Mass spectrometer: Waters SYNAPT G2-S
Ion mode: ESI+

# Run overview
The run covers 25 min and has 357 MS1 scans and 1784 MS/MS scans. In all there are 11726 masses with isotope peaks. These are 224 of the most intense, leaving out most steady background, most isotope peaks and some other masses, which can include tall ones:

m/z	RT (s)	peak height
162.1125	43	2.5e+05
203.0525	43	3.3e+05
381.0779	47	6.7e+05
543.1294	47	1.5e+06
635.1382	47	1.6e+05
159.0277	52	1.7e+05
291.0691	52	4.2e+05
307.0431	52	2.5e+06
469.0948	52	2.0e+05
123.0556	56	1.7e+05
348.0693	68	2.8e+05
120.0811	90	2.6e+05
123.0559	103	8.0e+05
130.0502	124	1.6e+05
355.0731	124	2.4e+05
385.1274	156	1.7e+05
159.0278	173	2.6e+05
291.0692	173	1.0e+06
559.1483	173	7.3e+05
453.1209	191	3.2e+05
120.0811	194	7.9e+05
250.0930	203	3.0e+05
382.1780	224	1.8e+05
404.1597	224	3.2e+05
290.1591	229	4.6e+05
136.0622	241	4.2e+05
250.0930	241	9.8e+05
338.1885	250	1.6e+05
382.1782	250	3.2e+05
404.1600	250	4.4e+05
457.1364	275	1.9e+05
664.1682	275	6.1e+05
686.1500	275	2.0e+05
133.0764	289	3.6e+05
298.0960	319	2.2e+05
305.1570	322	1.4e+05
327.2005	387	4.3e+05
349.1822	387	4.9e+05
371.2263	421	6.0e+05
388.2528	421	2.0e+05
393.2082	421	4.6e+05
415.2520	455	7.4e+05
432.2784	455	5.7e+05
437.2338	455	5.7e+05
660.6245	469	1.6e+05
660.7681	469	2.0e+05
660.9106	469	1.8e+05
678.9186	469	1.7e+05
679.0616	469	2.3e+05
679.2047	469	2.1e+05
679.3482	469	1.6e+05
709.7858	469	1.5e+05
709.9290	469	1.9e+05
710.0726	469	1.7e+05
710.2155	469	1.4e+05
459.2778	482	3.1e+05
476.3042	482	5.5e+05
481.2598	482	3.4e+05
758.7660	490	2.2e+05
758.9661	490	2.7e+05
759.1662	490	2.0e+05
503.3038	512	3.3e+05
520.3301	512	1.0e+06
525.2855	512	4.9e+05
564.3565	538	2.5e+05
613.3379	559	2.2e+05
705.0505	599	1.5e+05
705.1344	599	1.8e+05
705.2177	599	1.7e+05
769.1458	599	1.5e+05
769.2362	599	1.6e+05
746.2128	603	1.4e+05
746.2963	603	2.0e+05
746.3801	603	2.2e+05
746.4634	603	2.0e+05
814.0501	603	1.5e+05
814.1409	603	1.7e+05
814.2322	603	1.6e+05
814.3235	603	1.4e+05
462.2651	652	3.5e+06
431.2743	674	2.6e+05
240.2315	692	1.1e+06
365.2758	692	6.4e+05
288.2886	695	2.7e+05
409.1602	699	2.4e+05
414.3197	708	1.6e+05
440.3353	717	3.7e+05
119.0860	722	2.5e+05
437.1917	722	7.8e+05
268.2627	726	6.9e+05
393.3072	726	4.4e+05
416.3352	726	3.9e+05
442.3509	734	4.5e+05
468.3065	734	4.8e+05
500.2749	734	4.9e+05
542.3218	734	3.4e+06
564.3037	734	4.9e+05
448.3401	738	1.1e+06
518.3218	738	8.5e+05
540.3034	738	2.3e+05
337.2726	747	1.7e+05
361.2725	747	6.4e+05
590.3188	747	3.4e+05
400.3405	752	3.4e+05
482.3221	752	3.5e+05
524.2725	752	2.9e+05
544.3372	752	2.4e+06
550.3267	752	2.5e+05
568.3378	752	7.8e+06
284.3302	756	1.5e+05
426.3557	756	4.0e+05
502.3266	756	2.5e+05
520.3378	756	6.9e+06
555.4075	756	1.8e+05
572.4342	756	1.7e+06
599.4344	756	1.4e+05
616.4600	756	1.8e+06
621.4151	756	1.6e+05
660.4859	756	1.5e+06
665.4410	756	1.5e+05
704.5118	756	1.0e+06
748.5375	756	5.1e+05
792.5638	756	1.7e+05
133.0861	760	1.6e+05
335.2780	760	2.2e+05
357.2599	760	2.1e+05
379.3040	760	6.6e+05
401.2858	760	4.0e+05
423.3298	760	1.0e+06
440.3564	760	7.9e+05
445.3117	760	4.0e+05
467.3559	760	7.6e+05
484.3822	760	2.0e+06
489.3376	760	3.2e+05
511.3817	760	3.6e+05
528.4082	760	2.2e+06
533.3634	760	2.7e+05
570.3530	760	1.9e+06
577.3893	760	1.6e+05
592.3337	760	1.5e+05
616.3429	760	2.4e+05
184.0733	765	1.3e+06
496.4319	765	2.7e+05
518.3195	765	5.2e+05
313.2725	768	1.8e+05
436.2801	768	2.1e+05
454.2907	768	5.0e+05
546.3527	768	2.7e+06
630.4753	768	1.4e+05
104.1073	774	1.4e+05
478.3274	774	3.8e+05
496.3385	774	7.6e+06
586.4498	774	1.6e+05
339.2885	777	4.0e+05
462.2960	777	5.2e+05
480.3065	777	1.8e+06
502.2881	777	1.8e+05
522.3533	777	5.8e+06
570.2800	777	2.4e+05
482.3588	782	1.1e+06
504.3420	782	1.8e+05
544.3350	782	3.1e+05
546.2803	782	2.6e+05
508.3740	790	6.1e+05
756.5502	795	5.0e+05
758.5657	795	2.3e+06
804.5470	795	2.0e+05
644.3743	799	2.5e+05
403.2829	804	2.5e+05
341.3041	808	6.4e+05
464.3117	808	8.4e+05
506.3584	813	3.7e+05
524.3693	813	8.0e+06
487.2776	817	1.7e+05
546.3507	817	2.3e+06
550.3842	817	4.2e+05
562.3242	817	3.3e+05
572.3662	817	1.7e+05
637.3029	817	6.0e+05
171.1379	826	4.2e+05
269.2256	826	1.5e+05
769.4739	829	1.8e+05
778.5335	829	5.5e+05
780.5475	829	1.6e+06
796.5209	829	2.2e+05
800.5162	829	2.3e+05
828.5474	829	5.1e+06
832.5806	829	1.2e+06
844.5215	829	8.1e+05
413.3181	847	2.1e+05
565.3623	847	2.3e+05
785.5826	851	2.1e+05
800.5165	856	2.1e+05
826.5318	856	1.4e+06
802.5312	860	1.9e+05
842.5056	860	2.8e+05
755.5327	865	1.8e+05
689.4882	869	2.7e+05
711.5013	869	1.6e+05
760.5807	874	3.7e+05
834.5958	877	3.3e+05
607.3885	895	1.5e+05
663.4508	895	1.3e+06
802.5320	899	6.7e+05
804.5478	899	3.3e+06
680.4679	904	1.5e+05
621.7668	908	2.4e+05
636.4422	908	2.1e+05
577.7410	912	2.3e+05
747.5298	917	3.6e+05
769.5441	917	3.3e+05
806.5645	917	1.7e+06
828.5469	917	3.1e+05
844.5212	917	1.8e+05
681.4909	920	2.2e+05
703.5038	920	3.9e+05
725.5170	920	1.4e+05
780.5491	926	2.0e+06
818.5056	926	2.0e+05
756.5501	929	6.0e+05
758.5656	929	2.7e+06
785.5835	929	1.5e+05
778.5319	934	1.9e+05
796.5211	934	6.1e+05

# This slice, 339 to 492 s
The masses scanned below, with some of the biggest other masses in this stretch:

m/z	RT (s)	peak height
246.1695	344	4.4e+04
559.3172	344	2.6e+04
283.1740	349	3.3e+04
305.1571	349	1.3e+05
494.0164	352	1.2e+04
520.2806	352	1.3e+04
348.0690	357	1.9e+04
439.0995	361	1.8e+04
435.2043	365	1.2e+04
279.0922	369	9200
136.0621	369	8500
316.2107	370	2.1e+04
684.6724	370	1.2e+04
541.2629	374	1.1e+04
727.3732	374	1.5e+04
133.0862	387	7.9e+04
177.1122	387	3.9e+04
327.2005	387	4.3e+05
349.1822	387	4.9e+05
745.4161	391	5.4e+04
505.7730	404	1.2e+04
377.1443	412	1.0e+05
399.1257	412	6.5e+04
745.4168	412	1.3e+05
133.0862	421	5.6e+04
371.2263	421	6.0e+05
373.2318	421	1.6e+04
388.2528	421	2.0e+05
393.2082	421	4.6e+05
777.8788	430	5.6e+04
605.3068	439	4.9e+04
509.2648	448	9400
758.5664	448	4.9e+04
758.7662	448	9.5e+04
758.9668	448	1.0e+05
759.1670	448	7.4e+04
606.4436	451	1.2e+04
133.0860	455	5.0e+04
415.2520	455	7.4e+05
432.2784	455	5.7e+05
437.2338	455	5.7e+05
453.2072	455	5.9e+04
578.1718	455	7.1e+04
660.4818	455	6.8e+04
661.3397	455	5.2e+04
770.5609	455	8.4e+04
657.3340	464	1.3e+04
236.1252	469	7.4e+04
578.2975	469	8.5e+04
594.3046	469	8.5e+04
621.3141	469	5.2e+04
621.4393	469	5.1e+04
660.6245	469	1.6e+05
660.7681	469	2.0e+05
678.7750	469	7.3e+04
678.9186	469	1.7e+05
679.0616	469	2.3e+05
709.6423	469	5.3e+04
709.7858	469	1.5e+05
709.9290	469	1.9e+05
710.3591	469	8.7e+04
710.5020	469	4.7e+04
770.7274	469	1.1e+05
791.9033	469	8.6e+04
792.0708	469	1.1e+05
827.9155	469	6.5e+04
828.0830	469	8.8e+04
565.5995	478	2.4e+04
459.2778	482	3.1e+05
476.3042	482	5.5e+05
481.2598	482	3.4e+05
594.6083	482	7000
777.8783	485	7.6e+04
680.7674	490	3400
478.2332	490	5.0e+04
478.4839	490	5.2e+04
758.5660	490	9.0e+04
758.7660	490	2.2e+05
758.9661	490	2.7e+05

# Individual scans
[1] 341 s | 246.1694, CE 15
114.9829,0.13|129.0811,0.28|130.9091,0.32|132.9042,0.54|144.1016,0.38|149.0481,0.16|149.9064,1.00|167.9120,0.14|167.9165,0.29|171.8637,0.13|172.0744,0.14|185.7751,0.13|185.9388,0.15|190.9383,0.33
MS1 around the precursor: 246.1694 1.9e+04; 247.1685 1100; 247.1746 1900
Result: Tentative composition C12H24NO4+. A better scan would help confirm this. Some main peaks are unassigned, so the spectrum may be mixed.

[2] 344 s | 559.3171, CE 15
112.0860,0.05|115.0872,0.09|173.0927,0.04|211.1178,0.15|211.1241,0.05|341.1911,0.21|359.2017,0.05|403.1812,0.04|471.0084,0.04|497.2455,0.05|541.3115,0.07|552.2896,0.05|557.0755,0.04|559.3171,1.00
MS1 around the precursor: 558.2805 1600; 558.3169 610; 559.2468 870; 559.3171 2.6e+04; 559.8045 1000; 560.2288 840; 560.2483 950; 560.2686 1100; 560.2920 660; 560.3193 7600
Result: By mass alone: 115.0872 C5H11N2O+.

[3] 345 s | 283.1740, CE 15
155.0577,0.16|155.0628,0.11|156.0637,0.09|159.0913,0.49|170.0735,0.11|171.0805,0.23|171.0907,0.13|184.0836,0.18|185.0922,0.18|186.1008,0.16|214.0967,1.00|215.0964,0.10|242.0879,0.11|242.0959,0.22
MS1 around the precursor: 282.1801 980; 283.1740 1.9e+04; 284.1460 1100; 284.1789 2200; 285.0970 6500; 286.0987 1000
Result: No confident match or formula.

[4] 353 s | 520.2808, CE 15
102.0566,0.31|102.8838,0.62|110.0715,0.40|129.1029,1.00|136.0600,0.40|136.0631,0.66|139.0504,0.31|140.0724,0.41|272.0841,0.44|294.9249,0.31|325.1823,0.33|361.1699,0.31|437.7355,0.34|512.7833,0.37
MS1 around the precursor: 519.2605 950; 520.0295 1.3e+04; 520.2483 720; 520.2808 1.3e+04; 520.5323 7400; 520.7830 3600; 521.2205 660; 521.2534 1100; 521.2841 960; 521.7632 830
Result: By mass alone: 139.0504 C6H7N2O2+, 129.1029 C6H13N2O+. The spectrum may be mixed.

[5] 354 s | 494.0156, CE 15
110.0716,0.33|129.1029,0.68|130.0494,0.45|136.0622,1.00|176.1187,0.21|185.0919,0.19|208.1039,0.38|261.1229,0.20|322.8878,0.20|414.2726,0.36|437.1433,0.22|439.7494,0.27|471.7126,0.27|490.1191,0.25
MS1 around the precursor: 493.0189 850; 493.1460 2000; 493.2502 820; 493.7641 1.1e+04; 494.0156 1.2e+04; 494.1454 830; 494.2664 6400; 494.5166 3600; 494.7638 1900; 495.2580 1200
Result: By mass alone: 130.0494 C5H8NO3+, 129.1029 C6H13N2O+. The spectrum may be mixed.

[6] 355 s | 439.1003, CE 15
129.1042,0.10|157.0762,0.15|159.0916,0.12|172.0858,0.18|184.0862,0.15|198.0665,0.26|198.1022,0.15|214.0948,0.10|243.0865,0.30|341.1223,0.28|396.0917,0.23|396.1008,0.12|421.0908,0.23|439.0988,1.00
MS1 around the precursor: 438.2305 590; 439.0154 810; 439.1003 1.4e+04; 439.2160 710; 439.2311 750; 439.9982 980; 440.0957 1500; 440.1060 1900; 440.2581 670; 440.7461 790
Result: Precursor loses H2O to 421.0908. By mass alone: 159.0916 C10H11N2+, 157.0762 C10H9N2+. Often a marker: 159.0916 (tryptophan immonium); isomers are possible.

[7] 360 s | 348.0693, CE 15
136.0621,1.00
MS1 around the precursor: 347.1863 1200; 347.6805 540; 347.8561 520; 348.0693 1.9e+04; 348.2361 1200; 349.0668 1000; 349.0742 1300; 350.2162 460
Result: [M+H]+ of C10H14N5O7P; probably adenosine 5'-monophosphate, Nc1ncnc2c1ncn2C1OC(COP(=O)(O)O)C(O)C1O or a near isomer. (p = 0.82).
Ranked candidates for C10H14N5O7P [M+H]+:
- adenosine 5'-monophosphate, Nc1ncnc2c1ncn2C1OC(COP(=O)(O)O)C(O)C1O: 0.28
- 3'-AMP, Nc1ncnc2c1ncn2C1OC(CO)C(OP(=O)(O)O)C1O: 0.05
- 2'-Adenylic acid, Nc1ncnc2c1ncn2C1OC(CO)C(O)C1OP(=O)(O)O: 0.04
- something else: 0.63
Peak formulas, by exact mass:
- 136.0621 C5H6N5+

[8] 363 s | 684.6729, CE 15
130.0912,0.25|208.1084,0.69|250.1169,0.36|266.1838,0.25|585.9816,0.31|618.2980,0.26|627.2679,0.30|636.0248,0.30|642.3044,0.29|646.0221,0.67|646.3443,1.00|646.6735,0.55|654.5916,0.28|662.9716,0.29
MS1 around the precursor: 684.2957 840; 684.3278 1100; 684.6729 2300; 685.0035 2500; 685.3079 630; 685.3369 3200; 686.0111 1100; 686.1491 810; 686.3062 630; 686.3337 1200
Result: Likely multiply charged ion. Another ion of the same compound would help confirm this. (p = 0.90) The spectrum may be mixed.

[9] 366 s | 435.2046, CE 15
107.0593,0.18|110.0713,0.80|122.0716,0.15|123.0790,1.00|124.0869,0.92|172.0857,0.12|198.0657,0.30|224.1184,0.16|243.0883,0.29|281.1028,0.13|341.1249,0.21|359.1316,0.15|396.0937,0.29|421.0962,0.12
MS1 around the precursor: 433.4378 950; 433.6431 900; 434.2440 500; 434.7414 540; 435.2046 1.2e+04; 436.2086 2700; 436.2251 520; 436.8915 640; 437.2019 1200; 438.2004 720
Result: By mass alone: 124.0869 C6H10N3+, 110.0713 C5H8N3+. Often a marker: 110.0713 (histidine immonium); isomers are possible. Formula candidates: C21H31N4O4S+ 0.17.

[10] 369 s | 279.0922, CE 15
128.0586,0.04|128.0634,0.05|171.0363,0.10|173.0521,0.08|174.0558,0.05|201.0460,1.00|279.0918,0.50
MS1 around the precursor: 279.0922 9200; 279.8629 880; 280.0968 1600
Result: Tentatively Triphenylphosphine oxide, O=P(c1ccccc1)(c1ccccc1)c1ccccc1 (C18H15OP, [M+H]+). A better scan would help confirm this. (p = 0.70).
Ranked candidates for C18H15OP [M+H]+:
- Triphenylphosphine oxide, O=P(c1ccccc1)(c1ccccc1)c1ccccc1: 0.70
- something else: 0.30
Peak formulas, by exact mass:
- 279.0918 C18H16OP+ (precursor)
- 201.0460 C12H10OP+ (loss of C6H6)

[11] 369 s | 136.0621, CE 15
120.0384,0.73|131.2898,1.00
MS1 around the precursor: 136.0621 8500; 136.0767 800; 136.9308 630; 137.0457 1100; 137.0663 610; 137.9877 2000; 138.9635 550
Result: The ion is C3H11N3OP+. May be an in-source fragment. Some main peaks are unassigned, so the spectrum may be mixed.

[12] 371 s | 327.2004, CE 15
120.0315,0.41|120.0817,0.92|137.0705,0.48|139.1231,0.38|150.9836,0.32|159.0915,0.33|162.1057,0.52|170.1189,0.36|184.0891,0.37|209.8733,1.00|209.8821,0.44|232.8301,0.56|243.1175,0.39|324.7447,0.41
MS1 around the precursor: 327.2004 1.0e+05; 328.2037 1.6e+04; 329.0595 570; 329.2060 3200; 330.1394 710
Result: By mass alone: 139.1231 C8H15N2+.

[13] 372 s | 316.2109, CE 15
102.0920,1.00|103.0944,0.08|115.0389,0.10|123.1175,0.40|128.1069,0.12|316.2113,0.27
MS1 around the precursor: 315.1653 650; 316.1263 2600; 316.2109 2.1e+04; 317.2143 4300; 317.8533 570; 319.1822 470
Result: Ion C16H30NO5+, likely [M+H]+ of C16H29NO5; structure open. (p = 0.88).
Ranked candidates for C16H29NO5 [M+H]+:
- COC(=O)CCC(=O)OCCN1C(C)(C)CC(O)CC1(C)C: 0.11
- CC1(C)CC(OC(=O)CCCC(=O)O)CC(C)(C)N1CCO (in silico): 0.03
- COC(=O)CCC(=O)OC1CC(C)(C)N(CCO)C(C)(C)C1 (in silico): 0.03
- something else: 0.83
Peak formulas, by exact mass:
- 316.2113 C16H30NO5+ (precursor)
- 128.1069 C7H14NO+
- 123.1175 C9H15+
- 115.0389 C5H7O3+
- 102.0920 C5H12NO+

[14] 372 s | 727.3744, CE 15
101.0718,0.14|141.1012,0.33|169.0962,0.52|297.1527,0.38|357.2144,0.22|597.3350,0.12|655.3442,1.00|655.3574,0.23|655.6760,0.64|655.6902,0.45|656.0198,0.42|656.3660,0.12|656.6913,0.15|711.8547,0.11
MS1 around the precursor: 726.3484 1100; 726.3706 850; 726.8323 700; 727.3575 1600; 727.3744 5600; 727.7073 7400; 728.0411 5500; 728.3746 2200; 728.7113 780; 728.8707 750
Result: Likely multiply charged ion. Another ion of the same compound would help confirm this. (p = 0.90) The spectrum may be mixed.

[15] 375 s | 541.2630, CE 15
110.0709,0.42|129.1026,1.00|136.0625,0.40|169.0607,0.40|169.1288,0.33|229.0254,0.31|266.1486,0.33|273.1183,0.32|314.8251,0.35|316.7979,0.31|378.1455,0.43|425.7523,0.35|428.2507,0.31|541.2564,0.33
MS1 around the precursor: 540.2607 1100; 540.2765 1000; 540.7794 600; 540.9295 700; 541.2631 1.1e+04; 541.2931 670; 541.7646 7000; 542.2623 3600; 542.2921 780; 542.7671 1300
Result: By mass alone: 169.0607 C7H9N2O3+, 129.1026 C6H13N2O+, 110.0709 C5H8N3+. Often a marker: 110.0709 (histidine immonium); isomers are possible. The spectrum may be mixed.

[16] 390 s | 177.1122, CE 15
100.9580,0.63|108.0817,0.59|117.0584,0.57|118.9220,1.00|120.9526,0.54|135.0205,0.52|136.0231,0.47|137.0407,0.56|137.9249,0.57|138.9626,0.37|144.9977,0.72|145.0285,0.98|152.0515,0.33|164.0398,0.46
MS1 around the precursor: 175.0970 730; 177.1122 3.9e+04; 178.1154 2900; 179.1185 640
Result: By mass alone: 108.0817 C7H10N+.

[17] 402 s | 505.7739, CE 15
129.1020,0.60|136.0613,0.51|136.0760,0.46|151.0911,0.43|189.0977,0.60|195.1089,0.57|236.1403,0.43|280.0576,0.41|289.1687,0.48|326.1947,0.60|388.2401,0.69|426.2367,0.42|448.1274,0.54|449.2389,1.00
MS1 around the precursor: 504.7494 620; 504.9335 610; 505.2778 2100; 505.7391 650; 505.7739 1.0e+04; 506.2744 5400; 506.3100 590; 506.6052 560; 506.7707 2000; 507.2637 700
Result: Likely multiply charged ion. Another ion of the same compound would help confirm this. (p = 0.90) The spectrum may be mixed.

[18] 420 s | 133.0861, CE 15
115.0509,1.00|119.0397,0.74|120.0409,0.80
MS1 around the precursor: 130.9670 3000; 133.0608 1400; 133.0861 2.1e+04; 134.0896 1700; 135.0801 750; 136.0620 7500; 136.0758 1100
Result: Tentative composition C6H13O3+. May be an in-source fragment. Some main peaks are unassigned, so the spectrum may be mixed.

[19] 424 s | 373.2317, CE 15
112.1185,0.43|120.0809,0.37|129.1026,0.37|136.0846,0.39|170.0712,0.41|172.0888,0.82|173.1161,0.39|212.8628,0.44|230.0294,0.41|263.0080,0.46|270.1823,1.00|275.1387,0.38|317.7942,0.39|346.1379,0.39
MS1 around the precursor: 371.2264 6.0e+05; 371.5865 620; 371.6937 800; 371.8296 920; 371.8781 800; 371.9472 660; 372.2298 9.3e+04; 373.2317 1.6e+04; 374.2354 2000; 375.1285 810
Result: By mass alone: 170.0712 C10H8N3+, 129.1026 C6H13N2O+, 120.0809 C8H10N+. Often a marker: 120.0809 (phenylalanine immonium); isomers are possible.

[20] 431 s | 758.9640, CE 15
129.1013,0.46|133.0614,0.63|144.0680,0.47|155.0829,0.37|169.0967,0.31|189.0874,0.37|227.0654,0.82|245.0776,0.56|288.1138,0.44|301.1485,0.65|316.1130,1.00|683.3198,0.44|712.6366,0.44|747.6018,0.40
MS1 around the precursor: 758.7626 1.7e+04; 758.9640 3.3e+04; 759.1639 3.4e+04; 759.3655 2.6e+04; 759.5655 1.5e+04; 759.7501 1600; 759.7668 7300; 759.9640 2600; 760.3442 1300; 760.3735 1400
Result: No annotation. The spectrum may be mixed.

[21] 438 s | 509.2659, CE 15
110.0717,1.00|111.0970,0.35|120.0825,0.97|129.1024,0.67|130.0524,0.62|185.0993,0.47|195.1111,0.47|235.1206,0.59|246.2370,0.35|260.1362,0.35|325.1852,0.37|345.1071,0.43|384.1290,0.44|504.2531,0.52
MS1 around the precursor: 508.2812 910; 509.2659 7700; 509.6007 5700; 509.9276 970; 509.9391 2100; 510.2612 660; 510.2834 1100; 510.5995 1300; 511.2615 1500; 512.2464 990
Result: By mass alone: 129.1024 C6H13N2O+. The spectrum may be mixed.

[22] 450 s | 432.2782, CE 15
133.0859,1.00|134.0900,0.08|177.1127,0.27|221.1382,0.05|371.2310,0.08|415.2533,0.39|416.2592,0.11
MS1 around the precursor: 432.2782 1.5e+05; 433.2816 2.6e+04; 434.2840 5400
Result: Tentatively Nonaethylene glycol, OCCOCCOCCOCCOCCOCCOCCOCCOCCO (C18H38O10, [M+NH4]+). The call may need more than this one scan. (p = 0.52).
Ranked candidates for C18H38O10 [M+NH4]+:
- Nonaethylene glycol, OCCOCCOCCOCCOCCOCCOCCOCCOCCO: 0.52
- something else: 0.48
Peak formulas, by exact mass:
- 415.2533 C18H39O10+ (loss of NH3)
- 221.1382 C10H21O5+
- 177.1127 C8H17O4+
- 133.0859 C6H13O3+

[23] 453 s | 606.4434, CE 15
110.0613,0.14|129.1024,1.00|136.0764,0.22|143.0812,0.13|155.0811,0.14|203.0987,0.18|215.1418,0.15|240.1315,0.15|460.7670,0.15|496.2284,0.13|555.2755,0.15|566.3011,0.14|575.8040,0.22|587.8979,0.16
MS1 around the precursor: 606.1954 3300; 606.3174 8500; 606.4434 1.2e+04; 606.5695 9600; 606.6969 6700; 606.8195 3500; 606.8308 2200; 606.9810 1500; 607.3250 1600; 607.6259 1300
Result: By mass alone: 143.0812 C6H11N2O2+, 136.0764 C8H10NO+, 129.1024 C6H13N2O+. Often a marker: 136.0764 (tyrosine immonium); isomers are possible. The spectrum may be mixed.

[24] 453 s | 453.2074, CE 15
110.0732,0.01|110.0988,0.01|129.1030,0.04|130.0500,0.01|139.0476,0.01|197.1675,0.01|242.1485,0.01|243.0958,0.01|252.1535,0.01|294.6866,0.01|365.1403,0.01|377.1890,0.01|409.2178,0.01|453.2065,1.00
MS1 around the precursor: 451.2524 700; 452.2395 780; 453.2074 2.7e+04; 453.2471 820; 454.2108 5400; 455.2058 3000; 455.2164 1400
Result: Appears at about the same time as scan 22, and together they fit one molecule, C18H38O10, as [M+NH4]+ there and [M+K]+ here. Going by this scan only: Precursor loses C12H20O10 to 129.1030. By mass alone: 130.0500 C5H8NO3+, 129.1030 C6H13N2O+.

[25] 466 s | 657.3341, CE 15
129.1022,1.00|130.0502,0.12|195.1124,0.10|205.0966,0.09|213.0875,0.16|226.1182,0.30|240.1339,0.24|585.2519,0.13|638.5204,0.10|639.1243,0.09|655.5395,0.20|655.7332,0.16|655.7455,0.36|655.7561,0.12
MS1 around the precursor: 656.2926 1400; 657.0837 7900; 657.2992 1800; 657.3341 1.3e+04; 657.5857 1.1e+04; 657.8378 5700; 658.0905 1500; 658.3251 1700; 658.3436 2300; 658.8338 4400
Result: By mass alone: 130.0502 C5H8NO3+, 129.1022 C6H13N2O+. The spectrum may be mixed.

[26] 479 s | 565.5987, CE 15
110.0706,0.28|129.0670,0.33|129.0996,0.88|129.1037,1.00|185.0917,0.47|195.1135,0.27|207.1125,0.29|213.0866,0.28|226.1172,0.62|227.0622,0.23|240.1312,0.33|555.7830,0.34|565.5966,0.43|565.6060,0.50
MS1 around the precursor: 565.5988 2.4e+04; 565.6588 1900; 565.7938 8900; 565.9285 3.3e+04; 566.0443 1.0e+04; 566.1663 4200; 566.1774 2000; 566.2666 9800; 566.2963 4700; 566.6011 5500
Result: Likely multiply charged ion. Another ion of the same compound would help confirm this. (p = 0.90) The spectrum may be mixed.

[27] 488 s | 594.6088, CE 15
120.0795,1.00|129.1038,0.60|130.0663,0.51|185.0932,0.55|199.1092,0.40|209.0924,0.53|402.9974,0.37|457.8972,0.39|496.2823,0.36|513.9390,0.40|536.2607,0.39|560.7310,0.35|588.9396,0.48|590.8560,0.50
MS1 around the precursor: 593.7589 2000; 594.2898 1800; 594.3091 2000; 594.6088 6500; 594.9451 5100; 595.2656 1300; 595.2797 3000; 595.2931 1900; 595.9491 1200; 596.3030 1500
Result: No confident match or formula. The spectrum may be mixed.

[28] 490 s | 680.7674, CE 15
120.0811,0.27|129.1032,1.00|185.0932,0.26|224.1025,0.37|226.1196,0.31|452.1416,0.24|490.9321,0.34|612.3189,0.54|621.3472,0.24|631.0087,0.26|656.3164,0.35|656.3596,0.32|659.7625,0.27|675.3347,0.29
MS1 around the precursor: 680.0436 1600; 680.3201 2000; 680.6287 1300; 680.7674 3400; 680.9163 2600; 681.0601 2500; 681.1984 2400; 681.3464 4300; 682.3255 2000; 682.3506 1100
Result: By mass alone: 120.0811 C8H10N+. Often a marker: 120.0811 (phenylalanine immonium); isomers are possible. The spectrum may be mixed.

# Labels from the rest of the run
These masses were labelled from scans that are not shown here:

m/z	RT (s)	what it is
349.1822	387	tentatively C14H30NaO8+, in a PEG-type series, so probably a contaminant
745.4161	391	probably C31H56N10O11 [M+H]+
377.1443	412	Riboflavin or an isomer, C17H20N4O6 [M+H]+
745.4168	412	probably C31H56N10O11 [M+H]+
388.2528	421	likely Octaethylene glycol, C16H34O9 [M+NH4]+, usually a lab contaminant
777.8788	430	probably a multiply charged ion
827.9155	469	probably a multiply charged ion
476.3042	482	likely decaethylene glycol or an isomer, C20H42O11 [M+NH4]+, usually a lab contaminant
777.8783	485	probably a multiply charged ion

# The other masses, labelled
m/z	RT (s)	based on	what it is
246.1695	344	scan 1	tentatively C12H24NO4+ (the spectrum may be mixed)
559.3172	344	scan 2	unknown
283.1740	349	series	likely an ethoxylated polymer, in a series 44.026 Da apart in neutral mass
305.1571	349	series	likely an ethoxylated polymer, in a series 44.026 Da apart in neutral mass
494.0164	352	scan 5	unknown
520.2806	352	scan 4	unknown
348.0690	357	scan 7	likely adenosine 5'-monophosphate or an isomer, C10H14N5O7P [M+H]+
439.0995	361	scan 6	unknown
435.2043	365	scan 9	unknown
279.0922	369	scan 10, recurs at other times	tentatively Triphenylphosphine oxide, C18H15OP [M+H]+, usually a lab contaminant (perhaps background, or a peak's tail)
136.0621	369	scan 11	probably C3H11N3OP+ (the spectrum may be mixed)
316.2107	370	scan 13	probably C16H29NO5 [M+H]+
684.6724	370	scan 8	probably a multiply charged ion
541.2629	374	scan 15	unknown
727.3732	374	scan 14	probably a multiply charged ion
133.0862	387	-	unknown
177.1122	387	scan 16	unknown
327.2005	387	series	likely an ethoxylated polymer, in a series 44.026 Da apart in neutral mass
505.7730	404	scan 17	probably a multiply charged ion
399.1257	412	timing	probably [M+Na]+ of the molecule that gives 377.1443 (Riboflavin or an isomer)
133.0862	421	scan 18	tentatively C6H13O3+ (the spectrum may be mixed)
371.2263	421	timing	probably [M+H]+ of the molecule that gives 388.2528 (likely Octaethylene glycol), usually a lab contaminant
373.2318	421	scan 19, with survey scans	probably an isotope peak of 371.2263
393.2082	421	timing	probably [M+Na]+ of the molecule that gives 388.2528 (likely Octaethylene glycol), usually a lab contaminant
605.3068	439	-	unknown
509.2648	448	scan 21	unknown
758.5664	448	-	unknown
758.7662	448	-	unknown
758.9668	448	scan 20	unknown
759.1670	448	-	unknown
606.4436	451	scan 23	unknown
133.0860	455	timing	probably an in-source fragment of the molecule that gives 432.2784 (tentatively Nonaethylene glycol), usually a lab contaminant
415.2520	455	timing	probably [M+H]+ of the molecule that gives 432.2784 (tentatively Nonaethylene glycol), usually a lab contaminant
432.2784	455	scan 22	tentatively Nonaethylene glycol, C18H38O10 [M+NH4]+, usually a lab contaminant
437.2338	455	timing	probably [M+Na]+ of the molecule that gives 432.2784 (tentatively Nonaethylene glycol), usually a lab contaminant
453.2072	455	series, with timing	probably [M+K]+ of the molecule that gives 432.2784 (tentatively Nonaethylene glycol), usually a lab contaminant
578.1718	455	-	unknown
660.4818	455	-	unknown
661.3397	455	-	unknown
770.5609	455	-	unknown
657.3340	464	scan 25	unknown
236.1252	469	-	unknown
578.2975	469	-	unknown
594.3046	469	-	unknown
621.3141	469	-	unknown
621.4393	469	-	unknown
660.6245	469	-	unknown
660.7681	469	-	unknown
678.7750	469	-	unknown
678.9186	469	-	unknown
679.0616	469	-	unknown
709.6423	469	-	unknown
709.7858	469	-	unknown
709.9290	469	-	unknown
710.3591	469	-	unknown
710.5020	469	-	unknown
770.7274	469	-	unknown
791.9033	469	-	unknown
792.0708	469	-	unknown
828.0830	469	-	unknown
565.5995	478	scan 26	probably a multiply charged ion
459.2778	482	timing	probably [M+H]+ of the molecule that gives 476.3042 (likely decaethylene glycol or an isomer), usually a lab contaminant
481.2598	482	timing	probably [M+Na]+ of the molecule that gives 476.3042 (likely decaethylene glycol or an isomer), usually a lab contaminant
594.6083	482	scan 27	unknown
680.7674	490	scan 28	unknown
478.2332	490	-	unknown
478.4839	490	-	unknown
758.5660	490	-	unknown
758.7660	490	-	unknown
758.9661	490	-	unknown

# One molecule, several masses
- At 412 s, 2 masses probably come from one molecule, Riboflavin or an isomer (C17H20N4O6): 377.1443 [M+H]+ and 399.1257 [M+Na]+.
- At 421 s, 3 masses probably come from one molecule, likely Octaethylene glycol (C16H34O9), usually a lab contaminant: 388.2528 [M+NH4]+, 371.2263 [M+H]+ and 393.2082 [M+Na]+.
- At 455 s, 5 masses probably come from one molecule, tentatively Nonaethylene glycol (C18H38O10), usually a lab contaminant: 432.2784 [M+NH4]+, 415.2520 [M+H]+, 437.2338 [M+Na]+, 453.2072 [M+K]+ and 133.0860 fragment.
- At 482 s, 3 masses probably come from one molecule, likely decaethylene glycol or an isomer (C20H42O11), usually a lab contaminant: 476.3042 [M+NH4]+, 459.2778 [M+H]+ and 481.2598 [M+Na]+.